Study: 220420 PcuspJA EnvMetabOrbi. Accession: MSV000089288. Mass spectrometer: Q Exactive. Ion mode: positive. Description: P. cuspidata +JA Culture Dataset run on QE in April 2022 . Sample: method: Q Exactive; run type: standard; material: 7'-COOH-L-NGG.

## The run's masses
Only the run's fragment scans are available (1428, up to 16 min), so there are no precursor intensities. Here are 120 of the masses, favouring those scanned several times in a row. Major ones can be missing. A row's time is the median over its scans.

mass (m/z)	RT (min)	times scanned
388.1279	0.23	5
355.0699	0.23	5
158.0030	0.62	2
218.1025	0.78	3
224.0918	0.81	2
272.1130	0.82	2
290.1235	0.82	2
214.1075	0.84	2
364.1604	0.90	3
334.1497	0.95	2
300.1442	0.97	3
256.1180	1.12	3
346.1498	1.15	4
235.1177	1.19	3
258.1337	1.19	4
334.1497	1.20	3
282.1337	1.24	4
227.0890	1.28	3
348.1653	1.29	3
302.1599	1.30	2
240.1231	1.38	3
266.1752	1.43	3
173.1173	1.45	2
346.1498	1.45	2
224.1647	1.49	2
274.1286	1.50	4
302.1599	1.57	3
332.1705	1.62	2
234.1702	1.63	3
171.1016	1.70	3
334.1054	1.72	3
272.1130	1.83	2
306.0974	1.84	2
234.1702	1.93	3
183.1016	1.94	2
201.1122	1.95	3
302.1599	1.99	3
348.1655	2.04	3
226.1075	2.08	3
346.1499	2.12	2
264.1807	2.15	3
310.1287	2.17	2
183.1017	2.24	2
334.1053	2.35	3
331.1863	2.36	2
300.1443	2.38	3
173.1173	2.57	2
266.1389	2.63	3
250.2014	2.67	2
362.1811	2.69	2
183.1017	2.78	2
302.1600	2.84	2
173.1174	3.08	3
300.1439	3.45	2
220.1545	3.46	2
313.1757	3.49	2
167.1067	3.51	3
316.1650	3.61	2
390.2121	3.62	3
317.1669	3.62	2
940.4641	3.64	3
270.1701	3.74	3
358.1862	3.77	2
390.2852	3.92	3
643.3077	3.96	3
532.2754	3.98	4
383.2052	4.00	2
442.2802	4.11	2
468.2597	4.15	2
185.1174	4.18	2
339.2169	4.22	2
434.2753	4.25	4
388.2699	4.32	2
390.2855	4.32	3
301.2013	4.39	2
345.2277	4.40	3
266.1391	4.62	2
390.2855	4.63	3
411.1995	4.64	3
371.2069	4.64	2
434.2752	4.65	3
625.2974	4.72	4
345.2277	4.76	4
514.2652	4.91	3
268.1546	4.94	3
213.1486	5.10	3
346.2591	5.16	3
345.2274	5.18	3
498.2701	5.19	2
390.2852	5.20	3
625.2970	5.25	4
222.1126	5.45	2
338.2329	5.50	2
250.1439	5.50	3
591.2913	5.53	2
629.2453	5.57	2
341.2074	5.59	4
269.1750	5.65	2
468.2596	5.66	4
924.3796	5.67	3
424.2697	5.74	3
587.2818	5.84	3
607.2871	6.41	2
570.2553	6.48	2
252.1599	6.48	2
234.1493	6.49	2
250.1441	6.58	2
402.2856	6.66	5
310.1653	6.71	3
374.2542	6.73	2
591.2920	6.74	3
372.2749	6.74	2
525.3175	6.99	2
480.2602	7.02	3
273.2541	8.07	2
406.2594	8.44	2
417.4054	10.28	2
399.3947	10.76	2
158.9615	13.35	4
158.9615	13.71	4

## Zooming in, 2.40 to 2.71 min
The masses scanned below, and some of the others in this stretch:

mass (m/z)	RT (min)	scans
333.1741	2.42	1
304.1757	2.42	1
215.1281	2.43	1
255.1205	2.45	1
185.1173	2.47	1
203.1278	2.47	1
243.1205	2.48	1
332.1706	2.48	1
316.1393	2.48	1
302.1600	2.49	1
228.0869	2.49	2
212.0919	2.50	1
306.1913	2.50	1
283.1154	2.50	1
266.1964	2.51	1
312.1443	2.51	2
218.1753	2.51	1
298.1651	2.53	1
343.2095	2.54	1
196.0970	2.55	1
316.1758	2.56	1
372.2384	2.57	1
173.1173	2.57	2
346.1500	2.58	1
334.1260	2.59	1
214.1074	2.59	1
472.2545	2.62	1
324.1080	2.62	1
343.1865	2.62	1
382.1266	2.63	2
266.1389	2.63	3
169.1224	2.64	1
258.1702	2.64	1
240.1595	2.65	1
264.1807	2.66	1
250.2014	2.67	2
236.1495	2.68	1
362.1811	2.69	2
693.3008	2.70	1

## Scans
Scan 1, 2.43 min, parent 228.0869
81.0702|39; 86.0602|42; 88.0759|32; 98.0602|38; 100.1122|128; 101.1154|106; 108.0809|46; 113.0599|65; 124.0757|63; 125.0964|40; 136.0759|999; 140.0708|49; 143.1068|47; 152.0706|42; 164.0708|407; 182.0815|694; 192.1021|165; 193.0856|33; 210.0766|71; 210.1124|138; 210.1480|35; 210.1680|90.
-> Likely formula C10H13NO5 ([M+H]+, ion C10H14NO5+).
Fragment ions:
m/z 86.0602 C4H8NO+
m/z 108.0809 C7H10N+
m/z 113.0599 C6H9O2+
m/z 124.0757 C7H10NO+
m/z 136.0759 C8H10NO+ loss of C2H4O4
m/z 140.0708 C7H10NO2+ loss of C3H4O3
m/z 152.0706 C8H10NO2+ loss of C2H4O3
m/z 164.0708 C9H10NO2+ loss of CH2O2 + H2O
m/z 182.0815 C9H12NO3+ loss of CH2O2
m/z 210.0766 C10H12NO4+ loss of H2O

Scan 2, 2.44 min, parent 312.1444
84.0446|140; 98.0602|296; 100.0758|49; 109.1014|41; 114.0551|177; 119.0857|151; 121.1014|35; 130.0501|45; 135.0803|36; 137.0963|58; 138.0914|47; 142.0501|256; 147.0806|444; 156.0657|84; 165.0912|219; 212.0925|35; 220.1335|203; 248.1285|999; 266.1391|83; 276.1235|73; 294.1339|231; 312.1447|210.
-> Likely formula C15H21NO6 ([M+H]+, ion C15H22NO6+).
Fragment ions:
m/z 84.0446 C4H6NO+
m/z 98.0602 C5H8NO+
m/z 100.0758 C5H10NO+
m/z 109.1014 C8H13+
m/z 114.0551 C5H8NO2+
m/z 119.0857 C9H11+
m/z 130.0501 C5H8NO3+
m/z 138.0914 C8H12NO+
m/z 142.0501 C6H8NO3+
m/z 147.0806 C10H11O+
m/z 156.0657 C7H10NO3+
m/z 165.0912 C10H13O2+
m/z 220.1335 C13H18NO2+ loss of C2H4O4
m/z 248.1285 C14H18NO3+ loss of CH2O2 + H2O
m/z 266.1391 C14H20NO4+ loss of CH2O2
m/z 276.1235 C15H18NO4+ loss of 2 H2O
m/z 294.1339 C15H20NO5+ loss of H2O
m/z 312.1447 C15H22NO6+ (precursor)

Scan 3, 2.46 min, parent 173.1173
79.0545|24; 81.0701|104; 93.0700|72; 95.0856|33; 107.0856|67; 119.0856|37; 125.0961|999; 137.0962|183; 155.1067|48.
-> Likely formula C9H16O3 ([M+H]+, ion C9H17O3+).
Fragment ions:
m/z 81.0701 C6H9+ loss of C3H8O3
m/z 93.0700 C7H9+
m/z 107.0856 C8H11+
m/z 125.0961 C8H13O+ loss of CH4O2
m/z 155.1067 C9H15O2+ loss of H2O
Ranked candidates for C9H16O3 [M+H]+:
2,2-bis(hydroxymethyl)cycloheptan-1-one, O=C1CCCCCC1(CO)CO 0.14
1,9-dioxaspiro[5.5]undecan-4-ol, OC1CCOC2(CCOCC2)C1 0.05
3-hydroxy-1-(1-hydroxycyclohexyl)propan-1-one, O=C(CCO)C1(O)CCCCC1 0.04
not listed 0.77

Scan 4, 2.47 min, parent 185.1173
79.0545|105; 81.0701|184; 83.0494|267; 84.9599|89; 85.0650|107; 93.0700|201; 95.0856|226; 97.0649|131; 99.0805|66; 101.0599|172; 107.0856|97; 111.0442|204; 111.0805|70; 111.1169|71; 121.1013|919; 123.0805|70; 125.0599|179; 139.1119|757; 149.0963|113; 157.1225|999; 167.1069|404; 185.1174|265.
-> Ion formula C10H17O3+; adduct and structure open.
Fragment ions:
m/z 79.0545 C6H7+
m/z 81.0701 C6H9+
m/z 83.0494 C5H7O+
m/z 85.0650 C5H9O+
m/z 93.0700 C7H9+ loss of C3H8O3
m/z 95.0856 C7H11+ loss of C3H6O3
m/z 97.0649 C6H9O+ loss of C4H8O2
m/z 99.0805 C6H11O+ loss of C4H6O2
m/z 101.0599 C5H9O2+ loss of C5H8O
m/z 107.0856 C8H11+ loss of C2H6O3
m/z 111.0442 C6H7O2+ loss of C4H10O
m/z 111.0805 C7H11O+ loss of C3H6O2
m/z 111.1169 C8H15+ loss of C2H2O3
m/z 123.0805 C8H11O+ loss of C2H6O2
m/z 125.0599 C7H9O2+ loss of C3H8O
m/z 139.1119 C9H15O+ loss of CH2O2
m/z 149.0963 C10H13O+ loss of 2 H2O
m/z 157.1225 C9H17O2+ loss of CO
m/z 167.1069 C10H15O2+ loss of H2O
m/z 185.1174 C10H17O3+ (precursor)

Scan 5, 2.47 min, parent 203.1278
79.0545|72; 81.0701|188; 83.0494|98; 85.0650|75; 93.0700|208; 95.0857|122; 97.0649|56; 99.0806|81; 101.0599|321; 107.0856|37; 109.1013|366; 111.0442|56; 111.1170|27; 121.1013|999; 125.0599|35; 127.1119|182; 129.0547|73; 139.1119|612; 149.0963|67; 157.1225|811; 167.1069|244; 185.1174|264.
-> Ion formula C10H19O4+; adduct and structure open.
Fragment ions:
m/z 79.0545 C6H7+
m/z 81.0701 C6H9+
m/z 83.0494 C5H7O+
m/z 85.0650 C5H9O+
m/z 93.0700 C7H9+
m/z 95.0857 C7H11+
m/z 97.0649 C6H9O+
m/z 99.0806 C6H11O+
m/z 101.0599 C5H9O2+
m/z 109.1013 C8H13+ loss of C2H6O4
m/z 111.0442 C6H7O2+
m/z 127.1119 C8H15O+ loss of C2H4O3
m/z 129.0547 C6H9O3+ loss of C4H10O
m/z 139.1119 C9H15O+ loss of CH2O2 + H2O
m/z 149.0963 C10H13O+ loss of 3 H2O
m/z 157.1225 C9H17O2+ loss of CH2O2
m/z 167.1069 C10H15O2+ loss of 2 H2O
m/z 185.1174 C10H17O3+ loss of H2O

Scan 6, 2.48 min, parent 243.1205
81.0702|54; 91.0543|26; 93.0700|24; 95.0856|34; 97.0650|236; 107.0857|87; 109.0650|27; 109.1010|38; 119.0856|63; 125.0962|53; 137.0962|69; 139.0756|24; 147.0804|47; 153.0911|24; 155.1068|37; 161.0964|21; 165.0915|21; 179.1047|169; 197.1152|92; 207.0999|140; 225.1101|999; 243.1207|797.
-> Likely formula C10H20O5 ([M+Na]+, ion C10H20NaO5+).
Fragment ions:
m/z 81.0702 C6H9+
m/z 97.0650 C6H9O+
m/z 107.0857 C8H11+
m/z 119.0856 C9H11+
m/z 125.0962 C8H13O+
m/z 147.0804 C10H11O+
m/z 179.1047 C9H16NaO2+ loss of CH2O2 + H2O
m/z 197.1152 C9H18NaO3+ loss of CH2O2
m/z 225.1101 C10H18NaO4+ loss of H2O
m/z 243.1207 C10H20NaO5+ (precursor)

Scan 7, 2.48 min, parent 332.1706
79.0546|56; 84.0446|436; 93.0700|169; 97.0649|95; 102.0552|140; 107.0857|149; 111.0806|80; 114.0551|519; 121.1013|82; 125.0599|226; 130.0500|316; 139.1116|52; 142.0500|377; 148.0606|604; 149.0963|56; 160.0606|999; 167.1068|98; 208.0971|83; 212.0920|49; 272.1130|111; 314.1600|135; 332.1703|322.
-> Likely formula C15H25NO7 ([M+H]+, ion C15H26NO7+).
Fragment ions:
m/z 79.0546 C6H7+
m/z 84.0446 C4H6NO+
m/z 93.0700 C7H9+
m/z 97.0649 C6H9O+
m/z 102.0552 C4H8NO2+
m/z 107.0857 C8H11+
m/z 111.0806 C7H11O+
m/z 114.0551 C5H8NO2+
m/z 125.0599 C7H9O2+
m/z 130.0500 C5H8NO3+
m/z 139.1116 C9H15O+
m/z 142.0500 C6H8NO3+
m/z 148.0606 C5H10NO4+
m/z 149.0963 C10H13O+
m/z 160.0606 C6H10NO4+
m/z 167.1068 C10H15O2+
m/z 212.0920 C10H14NO4+
m/z 272.1130 C12H18NO6+ loss of C3H8O
m/z 314.1600 C15H24NO6+ loss of H2O
m/z 332.1703 C15H26NO7+ (precursor)

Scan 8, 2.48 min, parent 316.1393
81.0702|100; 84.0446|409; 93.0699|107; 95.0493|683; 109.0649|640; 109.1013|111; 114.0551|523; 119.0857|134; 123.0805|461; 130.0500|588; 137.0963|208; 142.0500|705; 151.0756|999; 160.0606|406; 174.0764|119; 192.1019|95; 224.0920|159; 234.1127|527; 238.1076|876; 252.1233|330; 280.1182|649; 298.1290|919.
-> Ion formula C14H22NO7+; adduct and structure open.
Fragment ions:
m/z 81.0702 C6H9+
m/z 84.0446 C4H6NO+
m/z 93.0699 C7H9+
m/z 95.0493 C6H7O+
m/z 109.0649 C7H9O+
m/z 109.1013 C8H13+
m/z 114.0551 C5H8NO2+
m/z 119.0857 C9H11+
m/z 123.0805 C8H11O+
m/z 130.0500 C5H8NO3+
m/z 142.0500 C6H8NO3+
m/z 151.0756 C9H11O2+
m/z 160.0606 C6H10NO4+
m/z 174.0764 C7H12NO4+
m/z 192.1019 C11H14NO2+
m/z 224.0920 C11H14NO4+ loss of C3H8O3
m/z 234.1127 C13H16NO3+
m/z 238.1076 C12H16NO4+ loss of C2H6O3
m/z 252.1233 C13H18NO4+ loss of CH2O2 + H2O
m/z 280.1182 C14H18NO5+ loss of 2 H2O
m/z 298.1290 C14H20NO6+ loss of H2O

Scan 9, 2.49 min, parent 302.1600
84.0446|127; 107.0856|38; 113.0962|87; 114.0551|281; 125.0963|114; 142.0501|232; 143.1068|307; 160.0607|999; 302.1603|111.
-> Likely formula C14H23NO6 ([M+H]+, ion C14H24NO6+). Class: Carboxylic acids and derivatives.
Fragment ions:
m/z 84.0446 C4H6NO+
m/z 113.0962 C7H13O+
m/z 114.0551 C5H8NO2+
m/z 125.0963 C8H13O+
m/z 142.0501 C6H8NO3+
m/z 143.1068 C8H15O2+
m/z 160.0607 C6H10NO4+
m/z 302.1603 C14H24NO6+ (precursor)

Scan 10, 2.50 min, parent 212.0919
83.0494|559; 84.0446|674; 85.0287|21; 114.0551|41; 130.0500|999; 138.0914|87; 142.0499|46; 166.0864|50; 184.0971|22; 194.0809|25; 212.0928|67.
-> Ion formula C10H14NO4+; adduct and structure open.
Fragment ions:
m/z 83.0494 C5H7O+
m/z 84.0446 C4H6NO+
m/z 114.0551 C5H8NO2+ loss of C5H6O2
m/z 130.0500 C5H8NO3+ loss of C5H6O
m/z 138.0914 C8H12NO+ loss of C2H2O3
m/z 142.0499 C6H8NO3+ loss of C4H6O
m/z 166.0864 C9H12NO2+ loss of CH2O2
m/z 212.0928 C10H14NO4+ (precursor)

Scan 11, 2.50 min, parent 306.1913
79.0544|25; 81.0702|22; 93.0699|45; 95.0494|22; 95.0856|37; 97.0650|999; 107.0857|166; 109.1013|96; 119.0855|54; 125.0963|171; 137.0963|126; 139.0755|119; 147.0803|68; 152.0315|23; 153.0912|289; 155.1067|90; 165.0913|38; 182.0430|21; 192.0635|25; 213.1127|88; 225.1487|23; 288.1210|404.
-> Ion formula probably C14H28NO6+. This spectrum alone may not be enough to confirm it.
Fragment ions:
m/z 93.0699 C7H9+
m/z 97.0650 C6H9O+
m/z 107.0857 C8H11+
m/z 109.1013 C8H13+
m/z 119.0855 C9H11+
m/z 125.0963 C8H13O+
m/z 139.0755 C8H11O2+
m/z 147.0803 C10H11O+
m/z 153.0912 C9H13O2+
m/z 155.1067 C9H15O2+
m/z 213.1127 C11H17O4+

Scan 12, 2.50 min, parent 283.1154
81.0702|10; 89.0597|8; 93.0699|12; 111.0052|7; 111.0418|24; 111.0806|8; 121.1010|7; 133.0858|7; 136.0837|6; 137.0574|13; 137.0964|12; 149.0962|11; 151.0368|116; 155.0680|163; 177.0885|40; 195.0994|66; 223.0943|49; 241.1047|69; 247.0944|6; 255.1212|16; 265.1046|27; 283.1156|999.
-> Likely formula C12H20O6 ([M+Na]+, ion C12H20NaO6+).
Fragment ions:
m/z 81.0702 C6H9+
m/z 89.0597 C4H9O2+
m/z 93.0699 C7H9+
m/z 111.0052 C3H4NaO3+
m/z 111.0418 C4H8NaO2+
m/z 111.0806 C7H11O+
m/z 133.0858 C6H13O3+
m/z 137.0574 C6H10NaO2+
m/z 149.0962 C10H13O+
m/z 151.0368 C6H8NaO3+
m/z 155.0680 C6H12NaO3+
m/z 177.0885 C9H14NaO2+
m/z 195.0994 C9H16NaO3+ loss of C3H4O3
m/z 223.0943 C10H16NaO4+ loss of C2H4O2
m/z 241.1047 C10H18NaO5+ loss of C2H2O
m/z 255.1212 C11H20NaO5+ loss of CO
m/z 265.1046 C12H18NaO5+ loss of H2O
m/z 283.1156 C12H20NaO6+ (precursor)

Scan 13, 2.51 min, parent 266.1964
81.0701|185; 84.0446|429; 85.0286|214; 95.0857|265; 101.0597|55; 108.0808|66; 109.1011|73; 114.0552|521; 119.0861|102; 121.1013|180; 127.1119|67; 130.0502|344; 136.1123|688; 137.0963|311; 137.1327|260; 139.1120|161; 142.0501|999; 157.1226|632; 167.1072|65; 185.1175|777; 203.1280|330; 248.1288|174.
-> Ion formula probably C12H28NO5+.
Fragment ions:
m/z 81.0701 C6H9+
m/z 84.0446 C4H6NO+
m/z 85.0286 C4H5O2+
m/z 95.0857 C7H11+
m/z 101.0597 C5H9O2+
m/z 108.0808 C7H10N+
m/z 109.1011 C8H13+
m/z 114.0552 C5H8NO2+
m/z 119.0861 C9H11+
m/z 127.1119 C8H15O+
m/z 130.0502 C5H8NO3+
m/z 136.1123 C9H14N+
m/z 137.1327 C10H17+
m/z 139.1120 C9H15O+
m/z 157.1226 C9H17O2+
m/z 167.1072 C10H15O2+
m/z 185.1175 C10H17O3+
m/z 203.1280 C10H19O4+

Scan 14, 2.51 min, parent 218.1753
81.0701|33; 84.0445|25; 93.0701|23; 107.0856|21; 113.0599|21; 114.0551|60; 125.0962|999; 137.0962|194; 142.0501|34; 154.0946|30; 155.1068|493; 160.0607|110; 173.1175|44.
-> Ion formula C11H24NO3+; adduct and structure open.
Fragment ions:
m/z 125.0962 C8H13O+
m/z 155.1068 C9H15O2+
m/z 173.1175 C9H17O3+ loss of C2H7N

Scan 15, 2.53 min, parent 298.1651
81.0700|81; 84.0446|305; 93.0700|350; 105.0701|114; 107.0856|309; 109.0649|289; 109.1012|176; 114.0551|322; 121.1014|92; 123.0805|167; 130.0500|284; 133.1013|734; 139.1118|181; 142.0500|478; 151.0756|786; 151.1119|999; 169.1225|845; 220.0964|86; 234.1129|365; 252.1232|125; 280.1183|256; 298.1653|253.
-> Ion formula C15H24NO5+; adduct and structure open.
Fragment ions:
m/z 81.0700 C6H9+
m/z 84.0446 C4H6NO+
m/z 93.0700 C7H9+
m/z 105.0701 C8H9+
m/z 107.0856 C8H11+
m/z 109.0649 C7H9O+
m/z 109.1012 C8H13+
m/z 114.0551 C5H8NO2+
m/z 123.0805 C8H11O+
m/z 130.0500 C5H8NO3+
m/z 133.1013 C10H13+
m/z 139.1118 C9H15O+
m/z 142.0500 C6H8NO3+
m/z 151.0756 C9H11O2+
m/z 151.1119 C10H15O+
m/z 169.1225 C10H17O2+
m/z 220.0964 C12H14NO3+
m/z 234.1129 C13H16NO3+
m/z 252.1232 C13H18NO4+ loss of C2H6O
m/z 298.1653 C15H24NO5+ (precursor)

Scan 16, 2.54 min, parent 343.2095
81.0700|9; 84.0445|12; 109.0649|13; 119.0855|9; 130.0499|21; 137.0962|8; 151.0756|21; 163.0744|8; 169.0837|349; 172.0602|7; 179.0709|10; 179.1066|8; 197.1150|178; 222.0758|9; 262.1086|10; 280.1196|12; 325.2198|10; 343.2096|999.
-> Small ions: 130.0499 C5H8NO3+. Candidate ion formulas, none certain: C16H32NaO6+ 0.09.

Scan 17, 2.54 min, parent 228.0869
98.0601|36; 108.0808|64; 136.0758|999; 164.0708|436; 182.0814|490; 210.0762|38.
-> Ion formula C10H14NO5+; adduct and structure open.
Fragment ions:
m/z 108.0808 C7H10N+
m/z 136.0758 C8H10NO+ loss of C2H4O4
m/z 164.0708 C9H10NO2+ loss of CH2O2 + H2O
m/z 182.0814 C9H12NO3+ loss of CH2O2

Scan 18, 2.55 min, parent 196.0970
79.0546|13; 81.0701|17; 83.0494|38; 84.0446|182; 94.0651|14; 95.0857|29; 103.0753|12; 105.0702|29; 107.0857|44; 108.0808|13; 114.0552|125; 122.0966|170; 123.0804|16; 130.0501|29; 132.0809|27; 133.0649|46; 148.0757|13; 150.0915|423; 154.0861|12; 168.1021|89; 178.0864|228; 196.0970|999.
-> Ion formula C10H14NO3+; adduct and structure open.
Fragment ions:
m/z 83.0494 C5H7O+
m/z 84.0446 C4H6NO+
m/z 95.0857 C7H11+
m/z 105.0702 C8H9+ loss of C2H5NO3
m/z 107.0857 C8H11+ loss of C2H3NO3
m/z 114.0552 C5H8NO2+ loss of C5H6O
m/z 122.0966 C8H12N+ loss of C2H2O3
m/z 130.0501 C5H8NO3+ loss of C5H6
m/z 132.0809 C9H10N+ loss of CH2O2 + H2O
m/z 133.0649 C9H9O+ loss of CH5NO2
m/z 150.0915 C9H12NO+ loss of CH2O2
m/z 168.1021 C9H14NO2+ loss of CO
m/z 178.0864 C10H12NO2+ loss of H2O
m/z 196.0970 C10H14NO3+ (precursor)

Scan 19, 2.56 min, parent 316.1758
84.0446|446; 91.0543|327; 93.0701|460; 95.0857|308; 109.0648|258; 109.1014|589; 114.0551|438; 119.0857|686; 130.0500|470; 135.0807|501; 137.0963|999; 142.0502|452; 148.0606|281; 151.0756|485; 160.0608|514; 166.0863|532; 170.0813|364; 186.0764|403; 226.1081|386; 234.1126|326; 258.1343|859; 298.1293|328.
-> Ion formula probably C15H26NO6+.
Fragment ions:
m/z 84.0446 C4H6NO+
m/z 91.0543 C7H7+
m/z 93.0701 C7H9+
m/z 95.0857 C7H11+
m/z 109.0648 C7H9O+
m/z 109.1014 C8H13+
m/z 114.0551 C5H8NO2+
m/z 119.0857 C9H11+
m/z 130.0500 C5H8NO3+
m/z 135.0807 C9H11O+
m/z 142.0502 C6H8NO3+
m/z 148.0606 C5H10NO4+
m/z 151.0756 C9H11O2+
m/z 160.0608 C6H10NO4+
m/z 166.0863 C9H12NO2+
m/z 170.0813 C8H12NO3+
m/z 186.0764 C8H12NO4+
m/z 226.1081 C11H16NO4+ loss of C4H10O2
m/z 234.1126 C13H16NO3+
m/z 258.1343 C12H20NO5+ loss of C3H6O

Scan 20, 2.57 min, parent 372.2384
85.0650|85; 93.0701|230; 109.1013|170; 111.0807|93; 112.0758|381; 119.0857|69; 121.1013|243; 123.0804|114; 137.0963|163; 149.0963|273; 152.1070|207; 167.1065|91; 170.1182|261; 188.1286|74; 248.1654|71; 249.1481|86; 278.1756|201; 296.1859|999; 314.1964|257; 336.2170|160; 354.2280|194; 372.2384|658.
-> Likely formula C19H33NO6 ([M+H]+, ion C19H34NO6+).
Fragment ions:
m/z 85.0650 C5H9O+
m/z 93.0701 C7H9+
m/z 109.1013 C8H13+
m/z 111.0807 C7H11O+
m/z 112.0758 C6H10NO+
m/z 119.0857 C9H11+
m/z 123.0804 C8H11O+
m/z 149.0963 C10H13O+
m/z 152.1070 C9H14NO+
m/z 167.1065 C10H15O2+
m/z 170.1182 C9H16NO2+
m/z 188.1286 C9H18NO3+
m/z 278.1756 C16H24NO3+
m/z 296.1859 C16H26NO4+ loss of C3H8O2
m/z 314.1964 C16H28NO5+ loss of C3H6O
m/z 336.2170 C19H30NO4+ loss of 2 H2O
m/z 354.2280 C19H32NO5+ loss of H2O
m/z 372.2384 C19H34NO6+ (precursor)

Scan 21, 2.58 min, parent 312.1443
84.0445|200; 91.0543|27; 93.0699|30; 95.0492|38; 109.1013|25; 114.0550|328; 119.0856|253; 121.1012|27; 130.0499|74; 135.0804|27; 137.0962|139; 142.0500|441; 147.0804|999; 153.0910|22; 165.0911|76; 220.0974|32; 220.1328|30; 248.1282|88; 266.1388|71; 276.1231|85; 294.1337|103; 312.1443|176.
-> Ion formula C15H22NO6+; adduct and structure open.
Fragment ions:
m/z 84.0445 C4H6NO+
m/z 114.0550 C5H8NO2+
m/z 119.0856 C9H11+
m/z 130.0499 C5H8NO3+
m/z 142.0500 C6H8NO3+
m/z 147.0804 C10H11O+
m/z 165.0911 C10H13O2+
m/z 248.1282 C14H18NO3+ loss of CH2O2 + H2O
m/z 266.1388 C14H20NO4+ loss of CH2O2
m/z 276.1231 C15H18NO4+ loss of 2 H2O
m/z 294.1337 C15H20NO5+ loss of H2O
m/z 312.1443 C15H22NO6+ (precursor)

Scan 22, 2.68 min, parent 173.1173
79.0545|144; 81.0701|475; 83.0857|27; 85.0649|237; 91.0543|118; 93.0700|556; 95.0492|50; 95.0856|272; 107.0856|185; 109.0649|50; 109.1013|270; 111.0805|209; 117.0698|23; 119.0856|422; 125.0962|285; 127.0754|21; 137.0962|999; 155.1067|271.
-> Ion formula C9H17O3+; adduct and structure open.
Fragment ions:
m/z 79.0545 C6H7+
m/z 81.0701 C6H9+ loss of C3H8O3
m/z 85.0649 C5H9O+ loss of C4H8O2
m/z 91.0543 C7H7+
m/z 93.0700 C7H9+
m/z 95.0492 C6H7O+
m/z 95.0856 C7H11+ loss of C2H6O3
m/z 107.0856 C8H11+
m/z 109.0649 C7H9O+
m/z 109.1013 C8H13+ loss of CH2O2 + H2O
m/z 111.0805 C7H11O+ loss of C2H6O2
m/z 119.0856 C9H11+ loss of 3 H2O
m/z 125.0962 C8H13O+ loss of CH4O2
m/z 155.1067 C9H15O2+ loss of H2O

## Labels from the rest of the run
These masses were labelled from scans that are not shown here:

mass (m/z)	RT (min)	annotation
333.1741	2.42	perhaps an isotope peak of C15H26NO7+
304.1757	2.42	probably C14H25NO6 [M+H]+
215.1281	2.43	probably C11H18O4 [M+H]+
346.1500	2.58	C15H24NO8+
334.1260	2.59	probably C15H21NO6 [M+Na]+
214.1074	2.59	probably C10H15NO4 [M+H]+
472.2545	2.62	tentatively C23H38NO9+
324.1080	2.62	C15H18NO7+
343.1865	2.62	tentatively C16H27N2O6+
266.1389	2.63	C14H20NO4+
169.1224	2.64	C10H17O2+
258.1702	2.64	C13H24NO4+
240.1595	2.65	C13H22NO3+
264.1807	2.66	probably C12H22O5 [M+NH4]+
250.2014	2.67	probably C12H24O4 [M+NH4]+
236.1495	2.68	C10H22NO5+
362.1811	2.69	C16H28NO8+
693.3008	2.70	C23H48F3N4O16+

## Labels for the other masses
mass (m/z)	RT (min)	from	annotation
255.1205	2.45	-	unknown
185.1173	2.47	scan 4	C10H17O3+
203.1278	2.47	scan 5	C10H19O4+
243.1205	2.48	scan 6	probably C10H20O5 [M+Na]+
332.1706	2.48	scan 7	probably C15H25NO7 [M+H]+
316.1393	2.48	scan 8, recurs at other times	C14H22NO7+ (perhaps background, or a peak's tail)
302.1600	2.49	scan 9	probably C14H23NO6 [M+H]+
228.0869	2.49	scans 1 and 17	probably C10H13NO5 [M+H]+
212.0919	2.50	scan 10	C10H14NO4+
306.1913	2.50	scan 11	tentatively C14H28NO6+
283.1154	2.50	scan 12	probably C12H20O6 [M+Na]+
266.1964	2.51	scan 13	tentatively C12H28NO5+
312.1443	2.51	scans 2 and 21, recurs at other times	probably C15H21NO6 [M+H]+ (perhaps background, or a peak's tail)
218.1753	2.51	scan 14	C11H24NO3+
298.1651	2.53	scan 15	C15H24NO5+
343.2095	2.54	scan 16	unknown
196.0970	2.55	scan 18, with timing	probably [M+H-H2O]+ of the molecule that gives 214.1074 (C10H15NO4)
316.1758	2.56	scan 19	tentatively C15H26NO6+
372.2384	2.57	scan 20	probably C19H33NO6 [M+H]+
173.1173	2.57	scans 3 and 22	probably C9H16O3 [M+H]+
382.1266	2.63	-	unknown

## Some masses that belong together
- At 2.59 min, 2 masses probably come from one molecule, C10H15NO4: 214.1074 [M+H]+ and 196.0970 [M+H-H2O]+.